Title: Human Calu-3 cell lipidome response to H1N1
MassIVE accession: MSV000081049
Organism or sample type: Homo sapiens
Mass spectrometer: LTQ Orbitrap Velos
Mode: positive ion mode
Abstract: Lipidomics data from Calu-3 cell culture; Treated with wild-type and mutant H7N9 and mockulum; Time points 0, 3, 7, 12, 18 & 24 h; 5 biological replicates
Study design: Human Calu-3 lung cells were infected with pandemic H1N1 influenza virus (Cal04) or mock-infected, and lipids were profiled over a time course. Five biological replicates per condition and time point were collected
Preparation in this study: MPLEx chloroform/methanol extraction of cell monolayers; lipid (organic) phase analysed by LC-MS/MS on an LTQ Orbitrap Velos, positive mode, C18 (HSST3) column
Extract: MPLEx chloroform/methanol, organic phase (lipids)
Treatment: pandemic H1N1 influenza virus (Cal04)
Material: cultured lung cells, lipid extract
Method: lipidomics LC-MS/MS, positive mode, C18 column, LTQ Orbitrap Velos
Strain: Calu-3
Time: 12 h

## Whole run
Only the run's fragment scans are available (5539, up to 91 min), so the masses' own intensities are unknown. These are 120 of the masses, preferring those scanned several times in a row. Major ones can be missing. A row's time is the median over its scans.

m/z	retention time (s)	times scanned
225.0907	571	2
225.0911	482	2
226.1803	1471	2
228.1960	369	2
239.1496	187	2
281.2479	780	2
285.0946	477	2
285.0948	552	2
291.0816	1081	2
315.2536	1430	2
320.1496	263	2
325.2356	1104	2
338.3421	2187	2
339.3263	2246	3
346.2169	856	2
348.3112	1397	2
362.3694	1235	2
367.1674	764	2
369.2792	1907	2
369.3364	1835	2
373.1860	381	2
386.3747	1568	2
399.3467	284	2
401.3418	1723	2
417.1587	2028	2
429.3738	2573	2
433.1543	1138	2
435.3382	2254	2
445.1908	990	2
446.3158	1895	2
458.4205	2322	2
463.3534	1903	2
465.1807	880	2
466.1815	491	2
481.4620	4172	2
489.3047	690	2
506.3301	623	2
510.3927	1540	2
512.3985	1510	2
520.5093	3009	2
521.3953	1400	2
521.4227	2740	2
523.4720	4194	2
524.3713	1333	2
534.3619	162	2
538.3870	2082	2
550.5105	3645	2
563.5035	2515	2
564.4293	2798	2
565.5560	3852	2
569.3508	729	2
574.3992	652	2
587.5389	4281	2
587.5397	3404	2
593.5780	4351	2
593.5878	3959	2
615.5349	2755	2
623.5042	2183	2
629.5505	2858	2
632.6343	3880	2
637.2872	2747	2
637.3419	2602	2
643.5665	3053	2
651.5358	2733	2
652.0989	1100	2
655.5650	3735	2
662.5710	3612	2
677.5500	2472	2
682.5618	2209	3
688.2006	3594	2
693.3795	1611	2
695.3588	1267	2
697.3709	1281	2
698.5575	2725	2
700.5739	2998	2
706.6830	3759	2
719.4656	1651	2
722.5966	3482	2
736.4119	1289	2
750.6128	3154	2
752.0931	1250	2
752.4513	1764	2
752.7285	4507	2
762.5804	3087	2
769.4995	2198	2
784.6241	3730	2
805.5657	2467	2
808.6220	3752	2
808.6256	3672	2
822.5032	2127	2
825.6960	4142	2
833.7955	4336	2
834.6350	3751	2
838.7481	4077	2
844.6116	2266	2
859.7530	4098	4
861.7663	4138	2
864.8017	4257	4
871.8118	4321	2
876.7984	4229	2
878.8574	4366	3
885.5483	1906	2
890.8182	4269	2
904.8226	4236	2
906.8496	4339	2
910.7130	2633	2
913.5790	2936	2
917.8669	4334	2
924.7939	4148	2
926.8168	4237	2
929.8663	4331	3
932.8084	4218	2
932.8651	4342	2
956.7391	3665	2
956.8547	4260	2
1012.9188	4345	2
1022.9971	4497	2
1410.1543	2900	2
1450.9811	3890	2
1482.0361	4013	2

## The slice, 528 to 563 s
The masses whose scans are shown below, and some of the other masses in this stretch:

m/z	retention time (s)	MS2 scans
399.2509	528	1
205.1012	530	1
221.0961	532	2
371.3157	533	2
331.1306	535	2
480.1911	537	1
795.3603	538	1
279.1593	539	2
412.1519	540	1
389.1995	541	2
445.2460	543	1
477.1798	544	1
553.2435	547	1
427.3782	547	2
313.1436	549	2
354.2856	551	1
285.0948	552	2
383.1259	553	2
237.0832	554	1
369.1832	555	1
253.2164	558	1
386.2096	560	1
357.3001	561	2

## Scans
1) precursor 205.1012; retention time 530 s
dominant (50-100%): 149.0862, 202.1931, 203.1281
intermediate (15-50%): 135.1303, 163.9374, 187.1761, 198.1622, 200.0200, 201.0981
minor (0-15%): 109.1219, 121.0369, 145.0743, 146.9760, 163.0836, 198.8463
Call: Best ion formula, uncertain: C16H13+. This ion alone may not settle the call. Some main peaks are unassigned, so the spectrum may be mixed.

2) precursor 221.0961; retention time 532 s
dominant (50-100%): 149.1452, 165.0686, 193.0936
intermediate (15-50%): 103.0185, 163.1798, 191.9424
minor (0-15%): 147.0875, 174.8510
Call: Ion formula C16H13O+; adduct and structure open. This scan alone may not settle the call. Some main peaks are unassigned, so the spectrum may be mixed.

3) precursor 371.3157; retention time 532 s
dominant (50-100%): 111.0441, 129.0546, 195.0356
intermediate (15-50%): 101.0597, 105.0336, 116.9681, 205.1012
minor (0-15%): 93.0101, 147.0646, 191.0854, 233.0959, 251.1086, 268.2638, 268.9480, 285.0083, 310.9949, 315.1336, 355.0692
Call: Ion formula C22H43O4+; adduct and structure open. Confidence 0.98.
Peak assignments: 147.0646 = C6H11O4+; 129.0546 = C6H9O3+; 111.0441 = C6H7O2+; 105.0336 = C7H5O+; 101.0597 = C5H9O2+

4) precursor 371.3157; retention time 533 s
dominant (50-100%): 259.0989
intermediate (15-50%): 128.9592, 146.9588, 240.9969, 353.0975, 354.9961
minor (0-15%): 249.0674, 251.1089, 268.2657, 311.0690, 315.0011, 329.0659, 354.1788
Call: Ion formula C22H43O4+; adduct and structure open. This scan alone may not settle the call. Some main peaks are unassigned, so the spectrum may be mixed.

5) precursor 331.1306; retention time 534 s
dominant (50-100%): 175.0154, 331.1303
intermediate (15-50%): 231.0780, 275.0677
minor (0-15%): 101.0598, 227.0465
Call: Best ion formula, uncertain: C15H24O6P+. Confidence 0.50.
Peak assignments: 331.1303 = C15H24O6P+ precursor; 275.0677 = C11H16O6P+ (loss of C4H8); 231.0780 = C10H16O4P+; 227.0465 = C10H12O4P+; 175.0154 = C6H8O4P+; 101.0598 = C5H9O2+
Chance of each structure for C15H23O6P [M+H]+: 0.15 CCCCOP(=O)(OCC1(CO)COC1)Oc1ccccc1 (in silico); 0.85 other

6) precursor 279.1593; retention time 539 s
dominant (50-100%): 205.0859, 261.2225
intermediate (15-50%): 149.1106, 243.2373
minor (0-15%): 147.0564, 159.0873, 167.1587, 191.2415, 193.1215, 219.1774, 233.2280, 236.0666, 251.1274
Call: C16H23O4+; most likely C16H22O4 as [M+H]+. No structure assigned.

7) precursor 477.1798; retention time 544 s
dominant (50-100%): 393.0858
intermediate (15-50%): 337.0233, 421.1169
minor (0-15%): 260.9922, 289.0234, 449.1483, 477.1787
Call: Candidate ion formulas, none certain: C21H33O10S+, score 0.84; C23H30N2O7P+, score 0.11. If right, neutral C21H32O10S, [M+H]+. Assuming C21H33O10S+: fragment formulas: 449.1483 C19H29O10S+, 421.1169 C17H25O10S+, 393.0858 C15H21O10S+, 337.0233 C11H13O10S+, 289.0234 C7H13O10S+, 260.9922 C5H9O10S+. Mass differences fit C2H4 to 449.1483, C4H8 to 421.1169.

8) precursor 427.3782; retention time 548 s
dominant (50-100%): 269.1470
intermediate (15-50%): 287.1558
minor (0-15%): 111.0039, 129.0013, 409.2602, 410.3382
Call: Ion formula C26H51O4+; adduct and structure open. This scan alone may not settle the call. Some main peaks are unassigned, so the spectrum may be mixed.

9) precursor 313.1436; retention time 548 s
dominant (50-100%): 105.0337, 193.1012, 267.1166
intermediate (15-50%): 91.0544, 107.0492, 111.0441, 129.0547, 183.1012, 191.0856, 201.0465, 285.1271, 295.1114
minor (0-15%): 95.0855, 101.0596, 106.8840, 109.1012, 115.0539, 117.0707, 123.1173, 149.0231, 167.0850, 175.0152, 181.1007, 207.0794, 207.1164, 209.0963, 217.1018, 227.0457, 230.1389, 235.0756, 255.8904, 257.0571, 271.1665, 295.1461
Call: C19H21O4+; most likely C19H20O4 as [M+H]+. No structure assigned. Confidence 0.80.
Peak assignments: 235.0756 = C16H11O2+; 217.1018 = C17H13+; 209.0963 = C15H13O+; 207.1164 = C16H15+; 193.1012 = C15H13+; 191.0856 = C15H11+; 183.1012 = C10H15O3+; 181.1007 = C14H13+; 167.0850 = C13H11+; 149.0231 = C8H5O3+; 129.0547 = C6H9O3+; 123.1173 = C9H15+; 117.0707 = C9H9+; 115.0539 = C9H7+; 111.0441 = C6H7O2+; 109.1012 = C8H13+; 107.0492 = C7H7O+; 105.0337 = C7H5O+; 101.0596 = C5H9O2+; 95.0855 = C7H11+; 91.0544 = C7H7+
Chance of each structure for C19H20O4 [M+H]+: 0.32 (3-acetyloxy-1,3-diphenylpropyl) acetate, CC(=O)OC(CC(OC(C)=O)c1ccccc1)c1ccccc1; 0.68 other

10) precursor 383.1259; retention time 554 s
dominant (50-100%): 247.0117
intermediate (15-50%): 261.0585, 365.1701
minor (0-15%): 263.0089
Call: Best ion formula, uncertain: C23H20NaO4+. This scan alone may not settle the call. Some main peaks are unassigned, so the spectrum may be mixed.

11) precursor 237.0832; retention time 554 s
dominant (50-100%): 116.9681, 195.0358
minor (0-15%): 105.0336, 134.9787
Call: Likely inorganic or metal-containing ion. Confidence 0.93.

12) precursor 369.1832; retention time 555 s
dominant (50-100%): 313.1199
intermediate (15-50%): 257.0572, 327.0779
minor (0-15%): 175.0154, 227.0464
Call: Best ion formula, uncertain: C21H25N2O4+. Confidence 0.73.
Peak assignments: 313.1199 = C17H17N2O4+ (loss of C4H8); 257.0572 = C13H9N2O4+; 227.0464 = C12H7N2O3+

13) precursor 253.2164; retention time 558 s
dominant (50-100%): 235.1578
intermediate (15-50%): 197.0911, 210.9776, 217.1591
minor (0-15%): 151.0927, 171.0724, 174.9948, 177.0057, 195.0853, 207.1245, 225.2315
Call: Ion formula C16H29O2+; adduct and structure open. This scan alone may not settle the call. Some main peaks are unassigned, so the spectrum may be mixed.

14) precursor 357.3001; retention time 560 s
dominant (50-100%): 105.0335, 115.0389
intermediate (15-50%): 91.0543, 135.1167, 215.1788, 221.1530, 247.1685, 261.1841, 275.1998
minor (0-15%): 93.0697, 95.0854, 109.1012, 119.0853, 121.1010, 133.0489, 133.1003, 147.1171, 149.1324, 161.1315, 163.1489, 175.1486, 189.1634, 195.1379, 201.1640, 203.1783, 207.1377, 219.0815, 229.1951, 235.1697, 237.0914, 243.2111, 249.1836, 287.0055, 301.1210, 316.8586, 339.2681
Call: Ion formula C21H41O4+; adduct and structure open. Confidence 0.96.
Peak assignments: 243.2111 = C18H27+; 195.1379 = C12H19O2+; 189.1634 = C14H21+; 175.1486 = C13H19+; 163.1489 = C12H19+; 149.1324 = C11H17+; 147.1171 = C11H15+; 135.1167 = C10H15+; 133.1003 = C10H13+; 133.0489 = C5H9O4+; 121.1010 = C9H13+; 119.0853 = C9H11+; 115.0389 = C5H7O3+; 109.1012 = C8H13+; 105.0335 = C7H5O+; 95.0854 = C7H11+; 93.0697 = C7H9+; 91.0543 = C7H7+

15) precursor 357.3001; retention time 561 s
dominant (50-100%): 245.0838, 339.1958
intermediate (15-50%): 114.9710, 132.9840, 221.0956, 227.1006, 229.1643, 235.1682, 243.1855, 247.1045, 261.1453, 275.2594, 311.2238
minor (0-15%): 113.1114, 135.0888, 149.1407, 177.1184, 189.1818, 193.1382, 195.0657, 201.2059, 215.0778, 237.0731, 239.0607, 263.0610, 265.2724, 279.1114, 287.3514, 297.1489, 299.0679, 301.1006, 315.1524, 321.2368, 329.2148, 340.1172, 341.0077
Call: Ion formula C21H41O4+; adduct and structure open. This scan alone may not settle the call. Some main peaks are unassigned, so the spectrum may be mixed.

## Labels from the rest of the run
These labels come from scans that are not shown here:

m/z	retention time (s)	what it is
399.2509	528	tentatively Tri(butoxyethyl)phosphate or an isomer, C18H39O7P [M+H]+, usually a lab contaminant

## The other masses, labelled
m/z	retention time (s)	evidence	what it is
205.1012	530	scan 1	tentatively C16H13+ (the spectrum may be mixed)
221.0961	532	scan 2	probably C16H13O+ (the spectrum may be mixed)
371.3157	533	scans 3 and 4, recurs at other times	C22H43O4+ (perhaps background, or a peak's tail)
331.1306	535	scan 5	tentatively C15H24O6P+
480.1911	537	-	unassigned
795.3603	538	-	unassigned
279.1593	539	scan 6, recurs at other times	probably C16H22O4 [M+H]+ (perhaps background, or a peak's tail)
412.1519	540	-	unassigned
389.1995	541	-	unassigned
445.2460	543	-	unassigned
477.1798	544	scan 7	unassigned
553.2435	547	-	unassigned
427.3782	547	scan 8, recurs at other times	probably C26H51O4+ (the spectrum may be mixed) (perhaps background, or a peak's tail)
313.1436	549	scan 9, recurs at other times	probably C19H20O4 [M+H]+ (perhaps background, or a peak's tail)
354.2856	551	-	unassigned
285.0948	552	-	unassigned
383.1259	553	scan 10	tentatively C23H20NaO4+ (the spectrum may be mixed)
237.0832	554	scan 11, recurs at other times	probably an inorganic or metal-containing ion (perhaps background, or a peak's tail)
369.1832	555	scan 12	tentatively C21H25N2O4+
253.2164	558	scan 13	probably C16H29O2+ (the spectrum may be mixed)
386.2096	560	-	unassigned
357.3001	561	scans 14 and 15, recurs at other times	C21H41O4+ (perhaps background, or a peak's tail)